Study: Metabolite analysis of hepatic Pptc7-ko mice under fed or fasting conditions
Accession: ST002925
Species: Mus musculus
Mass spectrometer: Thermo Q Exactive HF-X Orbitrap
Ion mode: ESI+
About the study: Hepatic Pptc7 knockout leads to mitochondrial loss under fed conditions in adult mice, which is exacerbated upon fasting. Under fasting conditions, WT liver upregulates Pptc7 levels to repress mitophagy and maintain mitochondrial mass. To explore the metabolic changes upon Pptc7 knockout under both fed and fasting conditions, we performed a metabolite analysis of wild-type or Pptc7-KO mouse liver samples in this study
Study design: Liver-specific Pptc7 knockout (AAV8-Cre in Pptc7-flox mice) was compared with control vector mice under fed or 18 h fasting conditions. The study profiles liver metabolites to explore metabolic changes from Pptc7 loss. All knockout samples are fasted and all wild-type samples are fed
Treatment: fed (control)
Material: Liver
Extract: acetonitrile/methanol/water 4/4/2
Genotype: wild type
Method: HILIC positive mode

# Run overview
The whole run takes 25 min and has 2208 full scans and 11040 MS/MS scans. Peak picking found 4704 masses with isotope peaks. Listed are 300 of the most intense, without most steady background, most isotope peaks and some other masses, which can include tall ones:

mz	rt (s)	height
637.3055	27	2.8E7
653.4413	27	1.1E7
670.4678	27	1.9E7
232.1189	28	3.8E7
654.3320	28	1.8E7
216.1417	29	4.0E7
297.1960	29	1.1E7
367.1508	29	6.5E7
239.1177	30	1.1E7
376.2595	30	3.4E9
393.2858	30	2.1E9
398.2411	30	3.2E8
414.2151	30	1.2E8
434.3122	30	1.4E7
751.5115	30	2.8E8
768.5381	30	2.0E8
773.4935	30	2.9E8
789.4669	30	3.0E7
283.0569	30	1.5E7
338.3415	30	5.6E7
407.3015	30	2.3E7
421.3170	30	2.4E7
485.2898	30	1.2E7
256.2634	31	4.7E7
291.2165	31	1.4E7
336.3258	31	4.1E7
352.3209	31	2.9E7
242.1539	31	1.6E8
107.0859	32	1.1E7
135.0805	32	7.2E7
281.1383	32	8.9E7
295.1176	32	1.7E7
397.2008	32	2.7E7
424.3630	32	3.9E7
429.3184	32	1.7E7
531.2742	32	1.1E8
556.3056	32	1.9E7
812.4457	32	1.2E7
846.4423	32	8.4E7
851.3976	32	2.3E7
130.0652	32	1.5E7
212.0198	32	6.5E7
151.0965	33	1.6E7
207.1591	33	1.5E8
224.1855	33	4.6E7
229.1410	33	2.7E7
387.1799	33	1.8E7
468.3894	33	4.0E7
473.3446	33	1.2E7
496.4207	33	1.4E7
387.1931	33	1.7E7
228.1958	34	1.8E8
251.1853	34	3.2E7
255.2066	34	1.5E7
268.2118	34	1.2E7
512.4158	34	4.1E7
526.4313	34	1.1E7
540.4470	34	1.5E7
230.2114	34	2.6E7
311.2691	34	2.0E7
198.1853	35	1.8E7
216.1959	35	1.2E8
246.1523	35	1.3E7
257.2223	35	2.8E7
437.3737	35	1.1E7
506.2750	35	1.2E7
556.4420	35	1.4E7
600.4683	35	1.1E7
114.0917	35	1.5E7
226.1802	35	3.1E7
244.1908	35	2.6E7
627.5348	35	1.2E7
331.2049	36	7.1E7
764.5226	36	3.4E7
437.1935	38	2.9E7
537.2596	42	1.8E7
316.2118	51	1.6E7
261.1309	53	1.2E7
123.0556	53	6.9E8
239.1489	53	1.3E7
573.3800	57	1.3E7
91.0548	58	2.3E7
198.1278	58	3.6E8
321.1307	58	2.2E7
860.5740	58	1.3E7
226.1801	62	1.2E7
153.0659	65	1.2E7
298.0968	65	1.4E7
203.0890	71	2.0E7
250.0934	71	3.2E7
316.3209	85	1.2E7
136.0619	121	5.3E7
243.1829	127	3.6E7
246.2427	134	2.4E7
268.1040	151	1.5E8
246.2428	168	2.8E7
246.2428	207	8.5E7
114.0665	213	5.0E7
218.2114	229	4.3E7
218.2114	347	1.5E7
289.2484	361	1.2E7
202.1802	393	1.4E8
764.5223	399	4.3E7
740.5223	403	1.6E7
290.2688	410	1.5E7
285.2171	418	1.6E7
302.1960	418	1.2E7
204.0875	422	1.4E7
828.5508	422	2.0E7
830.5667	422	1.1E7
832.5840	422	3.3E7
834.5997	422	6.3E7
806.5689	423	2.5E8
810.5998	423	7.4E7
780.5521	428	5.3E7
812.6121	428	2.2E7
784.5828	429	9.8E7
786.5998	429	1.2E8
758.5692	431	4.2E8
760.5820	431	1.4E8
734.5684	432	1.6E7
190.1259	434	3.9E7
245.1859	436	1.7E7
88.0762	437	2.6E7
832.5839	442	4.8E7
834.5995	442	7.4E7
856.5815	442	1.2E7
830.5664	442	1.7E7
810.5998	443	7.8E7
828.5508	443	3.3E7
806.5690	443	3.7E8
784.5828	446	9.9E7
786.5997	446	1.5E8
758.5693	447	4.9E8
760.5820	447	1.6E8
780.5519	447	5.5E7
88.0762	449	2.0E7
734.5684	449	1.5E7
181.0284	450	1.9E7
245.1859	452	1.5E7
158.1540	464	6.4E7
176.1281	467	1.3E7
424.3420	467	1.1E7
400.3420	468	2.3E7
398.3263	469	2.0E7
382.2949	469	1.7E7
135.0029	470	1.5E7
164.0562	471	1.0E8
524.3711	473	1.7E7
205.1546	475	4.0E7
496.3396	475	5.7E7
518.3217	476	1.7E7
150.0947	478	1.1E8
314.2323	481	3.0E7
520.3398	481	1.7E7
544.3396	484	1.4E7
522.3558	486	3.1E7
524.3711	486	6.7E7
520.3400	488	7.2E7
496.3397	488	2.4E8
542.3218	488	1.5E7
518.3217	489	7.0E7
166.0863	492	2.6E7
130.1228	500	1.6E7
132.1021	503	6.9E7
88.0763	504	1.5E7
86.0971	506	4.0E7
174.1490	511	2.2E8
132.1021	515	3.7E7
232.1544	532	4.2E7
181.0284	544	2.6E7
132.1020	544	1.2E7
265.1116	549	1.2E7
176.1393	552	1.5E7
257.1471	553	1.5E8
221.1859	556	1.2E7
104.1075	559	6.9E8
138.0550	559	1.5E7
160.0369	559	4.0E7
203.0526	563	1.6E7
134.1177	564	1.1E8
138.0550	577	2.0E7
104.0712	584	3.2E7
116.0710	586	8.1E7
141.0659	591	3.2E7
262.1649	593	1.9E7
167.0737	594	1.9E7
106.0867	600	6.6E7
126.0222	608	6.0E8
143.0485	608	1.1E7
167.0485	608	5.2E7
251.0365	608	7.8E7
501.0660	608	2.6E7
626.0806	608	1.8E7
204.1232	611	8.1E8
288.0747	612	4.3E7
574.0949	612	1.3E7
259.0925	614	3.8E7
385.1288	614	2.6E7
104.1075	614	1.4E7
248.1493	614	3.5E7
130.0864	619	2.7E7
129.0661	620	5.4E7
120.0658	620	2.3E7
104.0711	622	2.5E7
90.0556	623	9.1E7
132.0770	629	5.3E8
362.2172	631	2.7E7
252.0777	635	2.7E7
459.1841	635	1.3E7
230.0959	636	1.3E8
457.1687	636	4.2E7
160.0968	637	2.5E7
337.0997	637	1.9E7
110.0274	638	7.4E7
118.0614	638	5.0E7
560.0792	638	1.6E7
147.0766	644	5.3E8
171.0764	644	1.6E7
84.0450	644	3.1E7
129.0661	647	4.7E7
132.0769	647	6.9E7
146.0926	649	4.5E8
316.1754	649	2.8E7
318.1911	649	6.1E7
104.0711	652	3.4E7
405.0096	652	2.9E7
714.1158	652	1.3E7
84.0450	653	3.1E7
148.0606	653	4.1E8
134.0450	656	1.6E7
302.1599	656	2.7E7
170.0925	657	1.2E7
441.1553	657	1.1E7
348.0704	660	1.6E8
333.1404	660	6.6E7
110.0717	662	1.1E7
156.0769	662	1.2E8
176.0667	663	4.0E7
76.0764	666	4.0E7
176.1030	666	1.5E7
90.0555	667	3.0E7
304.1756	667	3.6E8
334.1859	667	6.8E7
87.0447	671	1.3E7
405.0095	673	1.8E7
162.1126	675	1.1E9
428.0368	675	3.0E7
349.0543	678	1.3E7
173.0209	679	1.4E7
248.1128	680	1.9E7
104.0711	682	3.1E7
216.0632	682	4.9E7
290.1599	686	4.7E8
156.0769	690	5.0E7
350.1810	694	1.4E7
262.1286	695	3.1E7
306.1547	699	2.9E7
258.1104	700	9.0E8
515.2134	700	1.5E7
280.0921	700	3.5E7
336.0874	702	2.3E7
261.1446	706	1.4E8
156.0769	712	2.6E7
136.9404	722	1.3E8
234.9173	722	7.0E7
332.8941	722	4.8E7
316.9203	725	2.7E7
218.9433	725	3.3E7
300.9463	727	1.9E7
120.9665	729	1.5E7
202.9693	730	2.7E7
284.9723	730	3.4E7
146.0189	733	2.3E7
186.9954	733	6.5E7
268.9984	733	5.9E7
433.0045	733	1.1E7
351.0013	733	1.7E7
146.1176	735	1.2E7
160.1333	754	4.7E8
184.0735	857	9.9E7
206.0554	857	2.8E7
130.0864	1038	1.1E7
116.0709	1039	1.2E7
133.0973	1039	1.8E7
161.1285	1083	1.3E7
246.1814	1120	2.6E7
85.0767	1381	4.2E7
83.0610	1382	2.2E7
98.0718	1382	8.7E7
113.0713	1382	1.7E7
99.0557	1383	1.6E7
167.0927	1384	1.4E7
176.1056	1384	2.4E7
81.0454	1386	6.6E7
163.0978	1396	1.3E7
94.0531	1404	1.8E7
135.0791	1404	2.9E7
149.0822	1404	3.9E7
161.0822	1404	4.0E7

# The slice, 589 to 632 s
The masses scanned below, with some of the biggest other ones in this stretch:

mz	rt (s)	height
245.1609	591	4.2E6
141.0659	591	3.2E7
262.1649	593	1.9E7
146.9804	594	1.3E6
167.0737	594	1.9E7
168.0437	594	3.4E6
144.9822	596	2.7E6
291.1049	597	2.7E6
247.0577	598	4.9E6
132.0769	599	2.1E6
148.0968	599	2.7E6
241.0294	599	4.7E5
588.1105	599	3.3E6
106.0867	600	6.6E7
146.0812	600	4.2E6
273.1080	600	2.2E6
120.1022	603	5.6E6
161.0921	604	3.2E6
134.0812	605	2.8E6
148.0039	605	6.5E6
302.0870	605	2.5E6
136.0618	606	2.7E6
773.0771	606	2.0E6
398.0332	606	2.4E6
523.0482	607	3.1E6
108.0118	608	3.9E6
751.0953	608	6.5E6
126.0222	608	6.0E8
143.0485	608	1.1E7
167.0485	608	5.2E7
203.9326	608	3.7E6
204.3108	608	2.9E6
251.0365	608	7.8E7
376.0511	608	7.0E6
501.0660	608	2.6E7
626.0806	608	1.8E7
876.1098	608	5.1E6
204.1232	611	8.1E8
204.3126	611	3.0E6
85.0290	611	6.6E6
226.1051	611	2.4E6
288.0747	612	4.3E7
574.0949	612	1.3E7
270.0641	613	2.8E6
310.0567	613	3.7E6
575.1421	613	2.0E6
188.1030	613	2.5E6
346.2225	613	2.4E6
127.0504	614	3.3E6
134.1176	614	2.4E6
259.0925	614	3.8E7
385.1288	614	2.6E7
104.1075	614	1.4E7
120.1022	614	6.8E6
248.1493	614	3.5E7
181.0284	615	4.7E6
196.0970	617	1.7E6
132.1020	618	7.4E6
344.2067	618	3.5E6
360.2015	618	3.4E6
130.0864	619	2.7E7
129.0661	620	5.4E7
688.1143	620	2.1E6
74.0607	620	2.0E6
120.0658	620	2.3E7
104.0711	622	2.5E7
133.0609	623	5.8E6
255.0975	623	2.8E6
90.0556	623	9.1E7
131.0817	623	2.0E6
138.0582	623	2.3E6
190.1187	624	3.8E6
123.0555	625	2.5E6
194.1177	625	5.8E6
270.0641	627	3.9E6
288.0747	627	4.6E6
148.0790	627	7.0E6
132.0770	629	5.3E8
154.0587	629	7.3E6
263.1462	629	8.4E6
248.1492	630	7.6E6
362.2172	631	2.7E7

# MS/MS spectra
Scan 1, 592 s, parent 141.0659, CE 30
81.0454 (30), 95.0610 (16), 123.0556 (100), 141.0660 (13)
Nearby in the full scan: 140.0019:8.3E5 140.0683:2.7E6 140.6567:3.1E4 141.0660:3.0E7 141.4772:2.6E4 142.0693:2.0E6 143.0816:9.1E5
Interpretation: [M+H]+ of C6H8N2O2; best candidate, uncertain: imidazole propionate, O=C(O)CCc1c[nH]cn1. Likely class: Azoles.
Peaks: 81.0454 C4H5N2+ loss of C2H4O2; 95.0610 C5H7N2+ loss of CH2O2; 123.0556 C6H7N2O+ loss of H2O; 141.0660 C6H9N2O2+ (precursor)
Structure candidates for C6H8N2O2 [M+H]+, most likely first: imidazole propionate, O=C(O)CCc1c[nH]cn1, p=0.53; 2-(1,2-dihydropyrazin-2-yl)acetic acid, O=C(O)CC1C=NC=CN1, p=0.05; none of these, p=0.42

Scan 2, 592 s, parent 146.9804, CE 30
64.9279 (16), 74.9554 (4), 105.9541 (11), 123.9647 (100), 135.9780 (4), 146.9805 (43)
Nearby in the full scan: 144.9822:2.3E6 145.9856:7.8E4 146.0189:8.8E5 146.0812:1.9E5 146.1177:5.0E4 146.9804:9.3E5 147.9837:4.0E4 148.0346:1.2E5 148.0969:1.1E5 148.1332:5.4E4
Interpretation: Reads as inorganic or metal-containing ion.

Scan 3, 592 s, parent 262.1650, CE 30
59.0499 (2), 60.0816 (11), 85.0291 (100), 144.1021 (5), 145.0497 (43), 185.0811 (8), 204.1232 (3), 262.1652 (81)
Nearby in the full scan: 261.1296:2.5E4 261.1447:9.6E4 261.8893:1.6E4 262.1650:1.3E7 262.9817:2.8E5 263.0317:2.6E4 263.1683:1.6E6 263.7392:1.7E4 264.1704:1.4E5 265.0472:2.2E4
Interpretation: CAR 5:0;O, C12H23NO5, [M+H]+; acylcarnitine by its class-specific fragments.
Peaks: 60.0816 C3H10N+; 85.0291 C4H5O2+; 144.1021 C7H14NO2+; 145.0497 C6H9O4+; 185.0811 C9H13O4+; 262.1652 C12H24NO5+ (precursor)

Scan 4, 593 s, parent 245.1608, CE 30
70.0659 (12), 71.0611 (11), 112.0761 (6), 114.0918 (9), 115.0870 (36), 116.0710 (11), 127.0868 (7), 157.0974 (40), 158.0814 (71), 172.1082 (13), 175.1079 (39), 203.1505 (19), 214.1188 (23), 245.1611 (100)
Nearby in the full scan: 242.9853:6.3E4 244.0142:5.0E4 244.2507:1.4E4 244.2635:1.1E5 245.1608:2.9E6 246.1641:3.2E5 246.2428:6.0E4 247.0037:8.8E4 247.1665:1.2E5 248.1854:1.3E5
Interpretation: Ion C10H21N4O3+, likely [M+H]+ of C10H20N4O3; structure open. Likely class: Carboxylic acids and derivatives.
Peaks: 70.0659 C4H8N+; 71.0611 C3H7N2+; 112.0761 C6H10NO+; 114.0918 C6H12NO+; 115.0870 C5H11N2O+; 116.0710 C5H10NO2+; 127.0868 C6H11N2O+; 157.0974 C7H13N2O2+ loss of C3H8N2O; 158.0814 C7H12NO3+ loss of C3H9N3; 172.1082 C7H14N3O2+ loss of C3H7NO; 175.1079 C7H15N2O3+ loss of C3H6N2; 203.1505 C8H19N4O2+ loss of C2H2O; 214.1188 C9H16N3O3+ loss of CH5N; 245.1611 C10H21N4O3+ (precursor)
Structure candidates for C10H20N4O3 [M+H]+, most likely first: CN=C(NC)NCCCC(NC(C)=O)C(=O)O (in silico), p=0.23; none of these, p=0.77

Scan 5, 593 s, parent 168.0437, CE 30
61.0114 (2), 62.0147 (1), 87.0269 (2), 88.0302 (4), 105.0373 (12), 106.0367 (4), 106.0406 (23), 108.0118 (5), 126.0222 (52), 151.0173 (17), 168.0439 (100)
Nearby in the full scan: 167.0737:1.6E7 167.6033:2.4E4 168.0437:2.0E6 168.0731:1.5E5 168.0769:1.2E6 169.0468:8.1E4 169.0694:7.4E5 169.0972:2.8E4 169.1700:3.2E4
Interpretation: Likely 2-carbamimidamidoethanesulfonic acid, N=C(N)NCCS(=O)(=O)O (C3H9N3O3S, [M+H]+). Likely class: Organic sulfonic acids and derivatives.
Peaks: 108.0118 C2H6NO2S+ loss of CH4N2O; 126.0222 C2H8NO3S+ loss of CH2N2; 151.0173 C3H7N2O3S+ loss of NH3; 168.0439 C3H10N3O3S+ (precursor)
Structure candidates for C3H9N3O3S [M+H]+, most likely first: 2-carbamimidamidoethanesulfonic acid, N=C(N)NCCS(=O)(=O)O, p=0.79; none of these, p=0.21

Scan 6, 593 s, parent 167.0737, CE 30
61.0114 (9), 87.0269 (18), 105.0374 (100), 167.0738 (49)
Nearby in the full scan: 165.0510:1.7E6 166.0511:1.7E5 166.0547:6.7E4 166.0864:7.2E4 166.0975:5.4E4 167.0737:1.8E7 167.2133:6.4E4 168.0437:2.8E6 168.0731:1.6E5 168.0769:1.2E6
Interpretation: Likely 2-[2-(2-hydroxyethylsulfanyl)ethoxy]ethanol, OCCOCCSCCO (C6H14O3S, [M+H]+).
Peaks: 61.0114 C2H5S+; 87.0269 C4H7S+; 105.0374 C4H9OS+ loss of C2H6O2; 167.0738 C6H15O3S+ (precursor)
Structure candidates for C6H14O3S [M+H]+, most likely first: 2-[2-(2-hydroxyethylsulfanyl)ethoxy]ethanol, OCCOCCSCCO, p=0.71; none of these, p=0.29

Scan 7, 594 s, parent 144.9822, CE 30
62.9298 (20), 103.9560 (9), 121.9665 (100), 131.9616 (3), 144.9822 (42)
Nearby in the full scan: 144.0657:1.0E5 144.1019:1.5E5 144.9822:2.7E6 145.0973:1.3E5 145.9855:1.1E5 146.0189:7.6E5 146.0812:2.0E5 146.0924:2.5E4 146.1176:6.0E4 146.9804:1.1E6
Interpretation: Reads as inorganic or metal-containing ion.

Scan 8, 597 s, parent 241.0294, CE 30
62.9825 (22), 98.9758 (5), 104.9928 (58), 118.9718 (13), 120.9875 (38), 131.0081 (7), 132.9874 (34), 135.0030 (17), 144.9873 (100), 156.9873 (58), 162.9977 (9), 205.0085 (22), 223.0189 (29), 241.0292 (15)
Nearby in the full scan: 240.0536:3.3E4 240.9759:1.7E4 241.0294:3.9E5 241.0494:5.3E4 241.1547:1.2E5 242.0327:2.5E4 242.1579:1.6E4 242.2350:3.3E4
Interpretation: Precursor loses H2O to 223.0189, 2 H2O to 205.0085. Formula candidates: C7H14O5PS+ 0.32. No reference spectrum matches.

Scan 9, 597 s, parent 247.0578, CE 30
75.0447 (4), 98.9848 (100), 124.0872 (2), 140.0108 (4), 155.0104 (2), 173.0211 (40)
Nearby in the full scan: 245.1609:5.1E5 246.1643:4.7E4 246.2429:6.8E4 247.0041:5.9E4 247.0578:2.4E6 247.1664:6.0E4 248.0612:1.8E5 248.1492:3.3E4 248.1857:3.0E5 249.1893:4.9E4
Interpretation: Likely glycero-3-phospho-(1'-glycerol), O=P(O)(OCC(O)CO)OCC(O)CO (C6H15O8P, [M+H]+).
Peaks: 98.9848 H4O4P+; 173.0211 C3H10O6P+ loss of C3H6O2
Structure candidates for C6H15O8P [M+H]+, most likely first: glycero-3-phospho-(1'-glycerol), O=P(O)(OCC(O)CO)OCC(O)CO, p=0.72; O=P(O)(OCC(O)CO)OC(CO)CO, p=0.04; none of these, p=0.24

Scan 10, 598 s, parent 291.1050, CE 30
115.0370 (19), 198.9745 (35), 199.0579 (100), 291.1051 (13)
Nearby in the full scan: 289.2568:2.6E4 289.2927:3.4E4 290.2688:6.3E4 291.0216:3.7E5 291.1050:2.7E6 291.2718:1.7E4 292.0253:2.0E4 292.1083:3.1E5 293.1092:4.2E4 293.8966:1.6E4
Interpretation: Best ion formula, uncertain: C10H20NaO8+.
Peaks: 115.0370 C3H8NaO3+; 199.0579 C7H12NaO5+ loss of C3H8O3; 291.1051 C10H20NaO8+ (precursor)

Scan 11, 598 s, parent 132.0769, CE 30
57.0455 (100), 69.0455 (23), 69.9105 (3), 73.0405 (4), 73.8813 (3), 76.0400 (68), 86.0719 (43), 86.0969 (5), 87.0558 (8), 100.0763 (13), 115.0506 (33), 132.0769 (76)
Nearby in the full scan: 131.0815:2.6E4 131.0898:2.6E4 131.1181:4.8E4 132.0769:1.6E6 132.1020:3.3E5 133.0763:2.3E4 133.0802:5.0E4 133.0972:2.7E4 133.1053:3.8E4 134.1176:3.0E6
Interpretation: [M+H]+ of C4H9N3O2; best candidate, uncertain: 2-[(N'-methylcarbamimidoyl)amino]acetic acid, CN=C(N)NCC(=O)O. Likely class: Carboxylic acids and derivatives.
Peaks: 57.0455 C2H5N2+ loss of C2H5NO2; 69.0455 C3H5N2+ loss of CH5NO2; 76.0400 C2H6NO2+ loss of C2H4N2; 86.0719 C3H8N3+ loss of CH2O2; 87.0558 C3H7N2O+ loss of CH3NO; 115.0506 C4H7N2O2+ loss of NH3; 132.0769 C4H10N3O2+ (precursor)
Structure candidates for C4H9N3O2 [M+H]+, most likely first: 2-[(N'-methylcarbamimidoyl)amino]acetic acid, CN=C(N)NCC(=O)O, p=0.56; CCN=NNCC(=O)O (in silico), p=0.03; none of these, p=0.41

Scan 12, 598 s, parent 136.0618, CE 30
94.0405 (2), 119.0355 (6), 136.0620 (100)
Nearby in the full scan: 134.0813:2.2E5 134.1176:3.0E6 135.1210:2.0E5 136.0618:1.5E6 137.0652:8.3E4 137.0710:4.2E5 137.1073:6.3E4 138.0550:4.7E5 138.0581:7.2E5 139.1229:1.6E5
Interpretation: The ion is C5H6N5+.
Peaks: 94.0405 C4H4N3+ loss of CH2N2; 119.0355 C5H3N4+ loss of NH3; 136.0620 C5H6N5+ (precursor)

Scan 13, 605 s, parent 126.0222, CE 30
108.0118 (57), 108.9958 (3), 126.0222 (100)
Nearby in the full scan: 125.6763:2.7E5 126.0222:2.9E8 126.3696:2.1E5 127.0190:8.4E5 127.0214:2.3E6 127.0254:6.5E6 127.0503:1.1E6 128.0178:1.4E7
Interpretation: The ion is C2H8NO3S+. Possibly formed in the source.
Peaks: 108.0118 C2H6NO2S+ loss of H2O; 108.9958 C2H5O3S+ loss of NH3; 126.0222 C2H8NO3S+ (precursor)

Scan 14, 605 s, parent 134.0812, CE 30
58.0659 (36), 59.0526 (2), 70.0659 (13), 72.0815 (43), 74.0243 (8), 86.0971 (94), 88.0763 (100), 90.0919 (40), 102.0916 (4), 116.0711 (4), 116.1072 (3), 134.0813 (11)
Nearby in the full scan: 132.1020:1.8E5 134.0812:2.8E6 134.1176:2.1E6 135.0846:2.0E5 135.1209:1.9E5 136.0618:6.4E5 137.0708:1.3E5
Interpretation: Ion C5H12NO3+, likely [M+H]+ of C5H11NO3; structure open. Likely class: Carboxylic acids and derivatives.
Peaks: 58.0659 C3H8N+ loss of C2H4O3; 70.0659 C4H8N+ loss of CH2O2 + H2O; 72.0815 C4H10N+ loss of CH2O3; 74.0243 C2H4NO2+ loss of C3H8O; 88.0763 C4H10NO+ loss of CH2O2; 90.0919 C4H12NO+ loss of CO2; 116.0711 C5H10NO2+ loss of H2O; 134.0813 C5H12NO3+ (precursor)

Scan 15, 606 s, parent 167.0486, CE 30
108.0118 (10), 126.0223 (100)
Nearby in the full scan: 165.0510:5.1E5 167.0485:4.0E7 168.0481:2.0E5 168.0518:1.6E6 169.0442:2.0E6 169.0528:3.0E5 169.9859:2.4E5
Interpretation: The ion is C4H11N2O3S+.
Peaks: 108.0118 C2H6NO2S+ loss of C2H5NO; 126.0223 C2H8NO3S+ loss of C2H3N

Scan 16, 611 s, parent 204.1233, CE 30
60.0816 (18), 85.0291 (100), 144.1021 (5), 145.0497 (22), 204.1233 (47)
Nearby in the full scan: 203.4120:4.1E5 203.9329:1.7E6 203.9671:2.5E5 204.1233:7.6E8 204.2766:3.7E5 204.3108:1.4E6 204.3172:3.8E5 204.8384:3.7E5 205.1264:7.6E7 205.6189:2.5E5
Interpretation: The ion is C9H18NO4+. Likely class: Carboxylic acids and derivatives.
Peaks: 60.0816 C3H10N+; 85.0291 C4H5O2+; 144.1021 C7H14NO2+ loss of C2H4O2; 145.0497 C6H9O4+ loss of C3H9N; 204.1233 C9H18NO4+ (precursor)

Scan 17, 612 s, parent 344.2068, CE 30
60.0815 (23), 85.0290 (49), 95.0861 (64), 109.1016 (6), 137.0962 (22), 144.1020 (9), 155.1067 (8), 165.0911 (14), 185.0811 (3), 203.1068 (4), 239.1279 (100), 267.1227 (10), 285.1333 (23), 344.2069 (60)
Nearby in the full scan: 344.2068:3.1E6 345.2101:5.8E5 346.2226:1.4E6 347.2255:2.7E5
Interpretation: CAR 10:2;O2, C17H29NO6, [M+H]+; acylcarnitine by its class-specific fragments. The places of the oxygens and of any double bond are not determined.
Peaks: 60.0815 C3H10N+; 85.0290 C4H5O2+; 95.0861 C7H11+; 109.1016 C8H13+; 137.0962 C9H13O+; 144.1020 C7H14NO2+; 155.1067 C9H15O2+; 165.0911 C10H13O2+; 239.1279 C13H19O4+; 267.1227 C14H19O5+; 285.1333 C14H21O6+ loss of C3H9N; 344.2069 C17H30NO6+ (precursor)

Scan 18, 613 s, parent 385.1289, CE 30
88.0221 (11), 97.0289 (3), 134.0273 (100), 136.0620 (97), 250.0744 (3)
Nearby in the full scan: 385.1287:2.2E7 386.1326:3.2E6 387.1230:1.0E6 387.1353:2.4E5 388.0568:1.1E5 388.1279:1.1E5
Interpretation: [M+H]+, C14H20N6O5S, Nc1ncnc2c1ncn2C1OC(CSCCC(N)C(=O)O)C(O)C1O, S-adenosylhomocysteine [level 2].
Peaks: 88.0221 C3H6NS+; 97.0289 C5H5O2+; 134.0273 C4H8NO2S+; 136.0620 C5H6N5+ protonated adenine; 250.0744 C9H16NO5S+

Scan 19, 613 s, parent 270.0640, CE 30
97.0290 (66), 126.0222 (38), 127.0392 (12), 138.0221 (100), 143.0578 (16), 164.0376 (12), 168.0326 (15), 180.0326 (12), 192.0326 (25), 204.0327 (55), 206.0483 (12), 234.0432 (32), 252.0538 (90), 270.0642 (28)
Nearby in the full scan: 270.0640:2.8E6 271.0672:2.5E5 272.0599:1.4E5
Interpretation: The ion is C8H16NO7S+. Likely class: Organic sulfonic acids and derivatives.
Peaks: 97.0290 C5H5O2+; 126.0222 C2H8NO3S+; 127.0392 C6H7O3+; 138.0221 C3H8NO3S+; 164.0376 C5H10NO3S+; 168.0326 C4H10NO4S+; 180.0326 C5H10NO4S+ loss of C3H6O3; 192.0326 C6H10NO4S+ loss of C2H6O3; 204.0327 C7H10NO4S+; 206.0483 C7H12NO4S+ loss of CH2O2 + H2O; 234.0432 C8H12NO5S+ loss of 2 H2O; 252.0538 C8H14NO6S+ loss of H2O; 270.0642 C8H16NO7S+ (precursor)

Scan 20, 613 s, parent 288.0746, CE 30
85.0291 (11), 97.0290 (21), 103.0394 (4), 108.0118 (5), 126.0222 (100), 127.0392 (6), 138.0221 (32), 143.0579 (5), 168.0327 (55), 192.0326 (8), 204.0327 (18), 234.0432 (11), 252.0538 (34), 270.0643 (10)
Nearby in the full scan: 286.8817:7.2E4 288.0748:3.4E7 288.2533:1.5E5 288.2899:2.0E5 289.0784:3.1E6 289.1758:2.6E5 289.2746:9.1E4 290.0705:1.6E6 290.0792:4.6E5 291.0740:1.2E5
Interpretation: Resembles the [M+H]+ spectrum of a known compound (O=S(=O)(O)CCNCC(O)C(O)C(O)CO, m/z 260.0798); the precursor differs by +CO. (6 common, 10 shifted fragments) Ion C8H18NO8S+, neutral C8H17NO8S. The link is tentative.
Peaks: 97.0290 C5H5O2+; 108.0118 C2H6NO2S+; 126.0222 C2H8NO3S+; 127.0392 C6H7O3+; 138.0221 C3H8NO3S+; 168.0327 C4H10NO4S+; 192.0326 C6H10NO4S+; 204.0327 C7H10NO4S+; 234.0432 C8H12NO5S+ loss of 3 H2O; 252.0538 C8H14NO6S+ loss of 2 H2O; 270.0643 C8H16NO7S+ loss of H2O

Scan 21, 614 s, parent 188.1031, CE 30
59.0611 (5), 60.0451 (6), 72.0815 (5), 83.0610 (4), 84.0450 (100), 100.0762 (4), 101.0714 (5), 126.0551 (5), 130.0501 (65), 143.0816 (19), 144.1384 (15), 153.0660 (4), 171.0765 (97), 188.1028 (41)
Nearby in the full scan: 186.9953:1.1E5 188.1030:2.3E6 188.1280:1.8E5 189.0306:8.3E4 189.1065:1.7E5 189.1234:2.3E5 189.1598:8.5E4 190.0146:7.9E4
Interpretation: Ion C7H14N3O3+, likely [M+H]+ of C7H13N3O3; structure open. Likely class: Carboxylic acids and derivatives.
Peaks: 59.0611 C2H7N2+; 60.0451 C2H6NO+; 72.0815 C4H10N+; 84.0450 C4H6NO+; 100.0762 C5H10NO+ loss of C2H4N2O2; 101.0714 C4H9N2O+ loss of C3H5NO2; 126.0551 C6H8NO2+ loss of CH6N2O; 130.0501 C5H8NO3+ loss of C2H6N2; 143.0816 C6H11N2O2+ loss of CH3NO; 153.0660 C7H9N2O2+ loss of H2O + NH3; 171.0765 C7H11N2O3+ loss of NH3; 188.1028 C7H14N3O3+ (precursor)
Structure candidates for C7H13N3O3 [M+H]+, most likely first: CC(=N)NC(=O)CCC(N)C(=O)O (in silico), p=0.13; CC(=O)NC(CCC(=N)N)C(=O)O (in silico), p=0.05; 5-amino-2-(1-aminoethylideneamino)-5-oxopentanoic acid, CC(N)=NC(CCC(N)=O)C(=O)O, p=0.05; none of these, p=0.77

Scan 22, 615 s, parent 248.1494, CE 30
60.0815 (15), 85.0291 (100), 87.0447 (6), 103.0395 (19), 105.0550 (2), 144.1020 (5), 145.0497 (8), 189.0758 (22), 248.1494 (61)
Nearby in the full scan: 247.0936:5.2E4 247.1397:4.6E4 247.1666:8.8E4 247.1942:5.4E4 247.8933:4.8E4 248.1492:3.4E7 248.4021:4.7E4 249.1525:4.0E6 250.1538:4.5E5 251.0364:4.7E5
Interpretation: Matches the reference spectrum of CAR 4:0;O: C11H21NO5, ion [M+H]+. The places of the oxygens and of any double bond are not determined. Class: acylcarnitine.
Peaks: 60.0815 C3H10N+; 85.0291 C4H5O2+; 103.0395 C4H7O3+; 144.1020 C7H14NO2+; 189.0758 C8H13O5+ loss of C3H9N; 248.1494 C11H22NO5+ (precursor)

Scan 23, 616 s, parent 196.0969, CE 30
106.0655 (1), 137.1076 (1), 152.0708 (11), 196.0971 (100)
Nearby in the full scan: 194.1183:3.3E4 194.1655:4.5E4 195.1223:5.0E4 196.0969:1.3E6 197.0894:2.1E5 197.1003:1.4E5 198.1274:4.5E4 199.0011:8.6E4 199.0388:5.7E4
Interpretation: The ion is C10H14NO3+.
Peaks: 106.0655 C7H8N+ loss of C3H6O3; 152.0708 C8H10NO2+ loss of C2H4O; 196.0971 C10H14NO3+ (precursor)

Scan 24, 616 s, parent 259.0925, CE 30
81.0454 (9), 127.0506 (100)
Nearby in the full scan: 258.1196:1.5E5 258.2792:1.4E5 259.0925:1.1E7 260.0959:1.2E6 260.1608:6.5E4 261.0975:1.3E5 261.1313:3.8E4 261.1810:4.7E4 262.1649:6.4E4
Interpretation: Ion C10H15N2O6+, likely [M+H]+ of C10H14N2O6; structure open.
Peaks: 81.0454 C4H5N2+; 127.0506 C5H7N2O2+
Structure candidates for C10H14N2O6 [M+H]+, most likely first: Imidazoleacetic acid riboside, O=C(O)Cc1cn(C2OC(CO)C(O)C2O)cn1, p=0.45; none of these, p=0.55

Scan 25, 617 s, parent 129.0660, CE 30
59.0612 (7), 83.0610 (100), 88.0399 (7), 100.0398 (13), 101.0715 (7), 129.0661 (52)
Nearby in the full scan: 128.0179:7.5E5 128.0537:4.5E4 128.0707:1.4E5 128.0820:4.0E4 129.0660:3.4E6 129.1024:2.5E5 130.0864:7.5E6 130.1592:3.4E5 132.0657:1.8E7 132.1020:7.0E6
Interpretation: The ion is C5H9N2O2+.
Peaks: 59.0612 C2H7N2+ loss of C3H2O2; 83.0610 C4H7N2+ loss of CH2O2; 88.0399 C3H6NO2+ loss of C2H3N; 100.0398 C4H6NO2+ loss of CH3N; 101.0715 C4H9N2O+ loss of CO; 129.0661 C5H9N2O2+ (precursor)

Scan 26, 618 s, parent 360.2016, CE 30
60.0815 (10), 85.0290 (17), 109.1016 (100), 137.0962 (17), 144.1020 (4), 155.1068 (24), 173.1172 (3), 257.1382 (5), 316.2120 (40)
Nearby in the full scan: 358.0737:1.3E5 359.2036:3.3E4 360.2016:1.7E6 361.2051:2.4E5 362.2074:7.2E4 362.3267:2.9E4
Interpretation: The ion is C17H30NO7+. This ion alone may not settle the call.
Peaks: 60.0815 C3H10N+; 85.0290 C4H5O2+; 109.1016 C8H13+; 137.0962 C9H13O+; 155.1068 C9H15O2+; 257.1382 C13H21O5+; 316.2120 C16H30NO5+ loss of CO2

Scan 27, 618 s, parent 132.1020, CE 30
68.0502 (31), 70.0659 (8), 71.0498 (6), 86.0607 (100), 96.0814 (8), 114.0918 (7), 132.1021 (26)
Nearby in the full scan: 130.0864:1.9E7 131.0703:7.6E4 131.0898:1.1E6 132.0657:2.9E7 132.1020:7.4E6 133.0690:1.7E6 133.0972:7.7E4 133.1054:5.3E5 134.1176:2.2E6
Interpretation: Ion C6H14NO2+, likely [M+H]+ of C6H13NO2; structure open.
Peaks: 68.0502 C4H6N+; 70.0659 C4H8N+ loss of C2H6O2; 71.0498 C4H7O+ loss of C2H7NO; 86.0607 C4H8NO+ loss of C2H6O; 96.0814 C6H10N+ loss of 2 H2O; 114.0918 C6H12NO+ loss of H2O; 132.1021 C6H14NO2+ (precursor)
Structure candidates for C6H13NO2 [M+H]+, most likely first: 2-(2-hydroxyethyl)pyrrolidin-3-ol, OCCC1NCCC1O, p=0.24; 4-(2-hydroxyethylamino)but-2-en-1-ol, OCC=CCNCCO, p=0.07; none of these, p=0.69

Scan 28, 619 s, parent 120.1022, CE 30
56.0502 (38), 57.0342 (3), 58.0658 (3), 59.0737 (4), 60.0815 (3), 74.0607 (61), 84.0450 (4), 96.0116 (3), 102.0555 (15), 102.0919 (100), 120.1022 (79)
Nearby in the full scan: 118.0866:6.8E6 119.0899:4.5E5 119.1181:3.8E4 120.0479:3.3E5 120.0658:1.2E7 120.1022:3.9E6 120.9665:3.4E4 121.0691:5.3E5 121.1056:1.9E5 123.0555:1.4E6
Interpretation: The ion is C5H14NO2+.
Peaks: 56.0502 C3H6N+; 74.0607 C3H8NO+ loss of C2H6O; 102.0919 C5H12NO+ loss of H2O; 120.1022 C5H14NO2+ (precursor)

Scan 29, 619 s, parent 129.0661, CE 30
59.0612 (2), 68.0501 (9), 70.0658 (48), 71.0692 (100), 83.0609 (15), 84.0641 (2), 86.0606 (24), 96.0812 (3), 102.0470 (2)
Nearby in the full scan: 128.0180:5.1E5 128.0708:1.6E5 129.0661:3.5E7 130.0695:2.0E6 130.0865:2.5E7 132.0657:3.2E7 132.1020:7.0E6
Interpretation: Best ion formula, uncertain: C5H9N2O2+. Some main peaks are unassigned, so the spectrum may be mixed.

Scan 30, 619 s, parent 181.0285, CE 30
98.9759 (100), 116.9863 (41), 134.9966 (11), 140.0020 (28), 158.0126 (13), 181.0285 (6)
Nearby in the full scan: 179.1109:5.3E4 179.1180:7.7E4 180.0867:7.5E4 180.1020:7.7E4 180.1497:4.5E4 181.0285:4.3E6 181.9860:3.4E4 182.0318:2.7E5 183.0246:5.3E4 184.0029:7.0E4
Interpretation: Likely calcium adduct ion: CaC6H9N2O2+.

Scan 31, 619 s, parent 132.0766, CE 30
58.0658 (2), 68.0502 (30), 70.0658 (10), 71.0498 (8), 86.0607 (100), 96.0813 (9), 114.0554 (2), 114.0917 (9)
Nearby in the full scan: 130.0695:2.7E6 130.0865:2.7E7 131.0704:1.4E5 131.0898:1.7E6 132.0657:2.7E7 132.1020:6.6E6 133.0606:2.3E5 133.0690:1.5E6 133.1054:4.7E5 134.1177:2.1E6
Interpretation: Ion C4H10N3O2+, likely [M+H]+ of C4H9N3O2; structure open. The spectrum may be mixed.

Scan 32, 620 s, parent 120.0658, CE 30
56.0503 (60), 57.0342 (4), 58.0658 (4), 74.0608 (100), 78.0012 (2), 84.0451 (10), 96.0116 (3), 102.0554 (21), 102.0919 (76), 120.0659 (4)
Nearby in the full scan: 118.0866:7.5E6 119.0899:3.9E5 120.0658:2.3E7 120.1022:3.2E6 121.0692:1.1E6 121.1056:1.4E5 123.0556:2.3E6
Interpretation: threonine, C4H9NO3, [M+H]+, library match (level 2). SMILES CC(O)C(N)C(=O)O Regioisomers cannot be ruled out by MS2. Class: Organic acids and derivatives / Carboxylic acids and derivatives.
Peaks: 56.0503 C3H6N+ loss of CH2O2 + H2O; 57.0342 C3H5O+ loss of CH5NO2; 58.0658 C3H8N+ loss of CH2O3; 74.0608 C3H8NO+ loss of CH2O2; 84.0451 C4H6NO+ loss of 2 H2O; 102.0554 C4H8NO2+ loss of H2O; 120.0659 C4H10NO3+ (precursor)

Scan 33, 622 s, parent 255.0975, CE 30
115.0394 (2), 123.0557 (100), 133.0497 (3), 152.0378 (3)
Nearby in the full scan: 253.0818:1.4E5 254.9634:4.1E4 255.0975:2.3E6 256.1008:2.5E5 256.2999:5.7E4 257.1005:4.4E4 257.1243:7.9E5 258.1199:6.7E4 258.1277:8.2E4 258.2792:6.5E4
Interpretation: Nicotinamide riboside, C11H15N2O5, [M]+, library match (level 2). SMILES NC(=O)c1ccc[n+](C2OC(CO)C(O)C2O)c1. Compound class: Organooxygen compounds.
Peaks: 115.0394 C5H7O3+; 123.0557 C6H7N2O+; 133.0497 C5H9O4+

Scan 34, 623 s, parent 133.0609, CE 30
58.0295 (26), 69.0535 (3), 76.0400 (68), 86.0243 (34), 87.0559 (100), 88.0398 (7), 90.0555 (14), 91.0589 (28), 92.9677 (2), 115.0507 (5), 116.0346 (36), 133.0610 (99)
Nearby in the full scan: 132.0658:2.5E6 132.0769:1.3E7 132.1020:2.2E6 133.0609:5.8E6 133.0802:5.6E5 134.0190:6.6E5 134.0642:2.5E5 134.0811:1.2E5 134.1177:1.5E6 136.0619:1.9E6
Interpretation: Ion C4H9N2O3+, likely [M+H]+ of C4H8N2O3; structure open.
Peaks: 58.0295 C2H4NO+ loss of C2H5NO2; 76.0400 C2H6NO2+ loss of C2H3NO; 86.0243 C3H4NO2+ loss of CH5NO; 87.0559 C3H7N2O+ loss of CH2O2; 88.0398 C3H6NO2+ loss of CH3NO; 90.0555 C3H8NO2+ loss of HNCO; 115.0507 C4H7N2O2+ loss of H2O; 116.0346 C4H6NO3+ loss of NH3; 133.0610 C4H9N2O3+ (precursor)

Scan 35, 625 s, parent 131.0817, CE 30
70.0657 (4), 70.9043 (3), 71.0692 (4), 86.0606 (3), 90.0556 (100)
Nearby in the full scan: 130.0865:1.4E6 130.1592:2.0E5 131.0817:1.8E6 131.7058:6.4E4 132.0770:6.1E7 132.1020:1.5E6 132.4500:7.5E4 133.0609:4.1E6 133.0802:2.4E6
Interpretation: The ion is C5H11N2O2+. Likely class: Carboxylic acids and derivatives.
Peaks: 70.0657 C4H8N+ loss of CH3NO2; 90.0556 C3H8NO2+ loss of C2H3N

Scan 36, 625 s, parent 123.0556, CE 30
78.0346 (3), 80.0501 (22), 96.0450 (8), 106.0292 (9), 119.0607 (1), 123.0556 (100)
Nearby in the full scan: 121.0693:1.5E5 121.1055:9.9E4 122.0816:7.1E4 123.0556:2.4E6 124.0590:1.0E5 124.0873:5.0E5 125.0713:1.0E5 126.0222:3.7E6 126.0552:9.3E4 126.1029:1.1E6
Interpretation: The ion is C6H7N2O+. Likely class: Pyridines and derivatives.
Peaks: 78.0346 C5H4N+ loss of CH3NO; 80.0501 C5H6N+ loss of HNCO; 96.0450 C5H6NO+ loss of HCN; 106.0292 C6H4NO+ loss of NH3; 123.0556 C6H7N2O+ (precursor)

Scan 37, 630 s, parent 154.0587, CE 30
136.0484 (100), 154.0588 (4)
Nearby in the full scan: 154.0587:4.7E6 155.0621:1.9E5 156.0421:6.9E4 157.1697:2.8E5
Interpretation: Elutes with scan 31, and together they fit one molecule, C4H9N3O2, as [M+H]+ there and [M+Na]+ here. Likely Creatine, CN(CC(=O)O)C(=N)N (C4H9N3O2, [M+Na]+). Likely class: Carboxylic acids and derivatives.
Peaks: 136.0484 C4H7N3NaO+ loss of H2O; 154.0588 C4H9N3NaO2+ (precursor)
Structure candidates for C4H9N3O2 [M+Na]+, most likely first: Creatine, CN(CC(=O)O)C(=N)N, p=0.75; 2-carbamimidamidopropanoic acid, CC(NC(=N)N)C(=O)O, p=0.06; none of these, p=0.19

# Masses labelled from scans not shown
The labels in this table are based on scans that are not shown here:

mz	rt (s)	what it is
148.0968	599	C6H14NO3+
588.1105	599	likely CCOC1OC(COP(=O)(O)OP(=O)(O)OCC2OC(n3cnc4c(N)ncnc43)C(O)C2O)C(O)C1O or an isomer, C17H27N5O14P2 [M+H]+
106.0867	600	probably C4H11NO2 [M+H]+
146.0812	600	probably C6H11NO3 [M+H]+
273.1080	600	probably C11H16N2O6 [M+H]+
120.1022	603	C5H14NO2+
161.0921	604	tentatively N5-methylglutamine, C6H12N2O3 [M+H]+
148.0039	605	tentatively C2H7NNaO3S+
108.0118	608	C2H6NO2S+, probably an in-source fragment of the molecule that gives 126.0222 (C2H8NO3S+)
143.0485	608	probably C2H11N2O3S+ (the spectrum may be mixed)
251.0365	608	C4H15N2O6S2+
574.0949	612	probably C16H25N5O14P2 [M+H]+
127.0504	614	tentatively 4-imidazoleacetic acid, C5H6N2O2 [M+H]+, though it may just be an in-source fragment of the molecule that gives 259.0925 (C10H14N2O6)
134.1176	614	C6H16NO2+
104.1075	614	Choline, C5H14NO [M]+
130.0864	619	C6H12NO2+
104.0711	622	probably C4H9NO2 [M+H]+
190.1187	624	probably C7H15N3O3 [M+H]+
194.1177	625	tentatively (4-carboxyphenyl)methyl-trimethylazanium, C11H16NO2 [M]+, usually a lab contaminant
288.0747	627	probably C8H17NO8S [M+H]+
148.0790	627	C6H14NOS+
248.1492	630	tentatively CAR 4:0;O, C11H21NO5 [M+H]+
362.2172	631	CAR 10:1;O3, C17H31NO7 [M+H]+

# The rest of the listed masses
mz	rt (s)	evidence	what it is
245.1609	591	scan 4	probably C10H20N4O3 [M+H]+
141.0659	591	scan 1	tentatively imidazole propionate, C6H8N2O2 [M+H]+
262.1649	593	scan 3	CAR 5:0;O, C12H23NO5 [M+H]+
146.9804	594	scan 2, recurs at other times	probably an inorganic or metal-containing ion (perhaps background, or a peak's tail)
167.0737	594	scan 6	likely 2-[2-(2-hydroxyethylsulfanyl)ethoxy]ethanol, C6H14O3S [M+H]+, usually a lab contaminant
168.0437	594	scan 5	likely 2-carbamimidamidoethanesulfonic acid, C3H9N3O3S [M+H]+
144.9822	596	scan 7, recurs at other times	probably an inorganic or metal-containing ion (perhaps background, or a peak's tail)
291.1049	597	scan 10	tentatively C10H20NaO8+
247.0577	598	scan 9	likely glycero-3-phospho-(1'-glycerol), C6H15O8P [M+H]+
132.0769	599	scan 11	tentatively 2-[(N'-methylcarbamimidoyl)amino]acetic acid, C4H9N3O2 [M+H]+
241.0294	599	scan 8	unknown
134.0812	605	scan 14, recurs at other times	probably C5H11NO3 [M+H]+ (perhaps background, or a peak's tail)
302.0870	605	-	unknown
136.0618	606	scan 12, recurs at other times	C5H6N5+ (perhaps background, or a peak's tail)
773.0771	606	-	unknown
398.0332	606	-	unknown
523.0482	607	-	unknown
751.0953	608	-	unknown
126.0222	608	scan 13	C2H8NO3S+
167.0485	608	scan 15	C4H11N2O3S+
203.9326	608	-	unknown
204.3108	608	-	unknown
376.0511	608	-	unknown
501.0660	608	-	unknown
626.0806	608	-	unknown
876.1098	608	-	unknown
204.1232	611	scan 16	C9H18NO4+
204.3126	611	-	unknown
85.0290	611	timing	probably an in-source fragment of the molecule that gives 288.0747 (C8H17NO8S)
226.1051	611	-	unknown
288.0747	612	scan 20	probably C8H17NO8S [M+H]+
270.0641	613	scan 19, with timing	probably [M+H-H2O]+ of the molecule that gives 288.0747 (C8H17NO8S)
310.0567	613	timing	probably [M+Na]+ of the molecule that gives 288.0747 (C8H17NO8S)
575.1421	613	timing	probably [2M+H]+ of the molecule that gives 288.0747 (C8H17NO8S)
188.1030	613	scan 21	probably C7H13N3O3 [M+H]+
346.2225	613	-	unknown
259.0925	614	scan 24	probably C10H14N2O6 [M+H]+
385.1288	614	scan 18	putatively S-adenosylhomocysteine, C14H20N6O5S [M+H]+
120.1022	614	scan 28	C5H14NO2+
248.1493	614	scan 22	putatively CAR 4:0;O, C11H21NO5 [M+H]+
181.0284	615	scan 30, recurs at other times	probably a calcium adduct ion (perhaps background, or a peak's tail)
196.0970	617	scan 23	C10H14NO3+
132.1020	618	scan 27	probably C6H13NO2 [M+H]+
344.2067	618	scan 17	CAR 10:2;O2, C17H29NO6 [M+H]+
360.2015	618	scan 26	probably C17H30NO7+
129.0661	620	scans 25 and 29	C5H9N2O2+
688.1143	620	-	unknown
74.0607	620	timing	probably an in-source fragment of the molecule that gives 120.0658 (putatively threonine)
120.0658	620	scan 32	putatively threonine, C4H9NO3 [M+H]+
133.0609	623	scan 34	probably C4H8N2O3 [M+H]+
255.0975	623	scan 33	putatively Nicotinamide riboside, C11H15N2O5 [M]+
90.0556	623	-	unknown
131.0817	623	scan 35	C5H11N2O2+
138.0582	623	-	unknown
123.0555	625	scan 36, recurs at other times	C6H7N2O+ (perhaps background, or a peak's tail)
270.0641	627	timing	probably [M+H-H2O]+ of the molecule that gives 288.0747 (C8H17NO8S)
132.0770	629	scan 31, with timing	probably [M+H]+ of the molecule that gives 154.0587 (likely Creatine)
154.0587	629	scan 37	likely Creatine, C4H9N3O2 [M+Na]+
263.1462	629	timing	probably [2M+H]+ of the molecule that gives 154.0587 (likely Creatine)

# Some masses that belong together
- At 612 s, 5 masses probably come from one molecule, C8H17NO8S: 288.0747 [M+H]+, 310.0567 [M+Na]+, 270.0641 [M+H-H2O]+, 575.1421 [2M+H]+ and 85.0290 fragment.
- At 620 s, 2 masses probably come from one molecule, putatively threonine (C4H9NO3): 120.0658 [M+H]+ and 74.0607 fragment.
- At 627 s, 2 masses probably come from one molecule, C8H17NO8S: 288.0747 [M+H]+ and 270.0641 [M+H-H2O]+.
- At 629 s, 3 masses probably come from one molecule, likely Creatine (C4H9N3O2): 154.0587 [M+Na]+, 132.0770 [M+H]+ and 263.1462 [2M+H]+.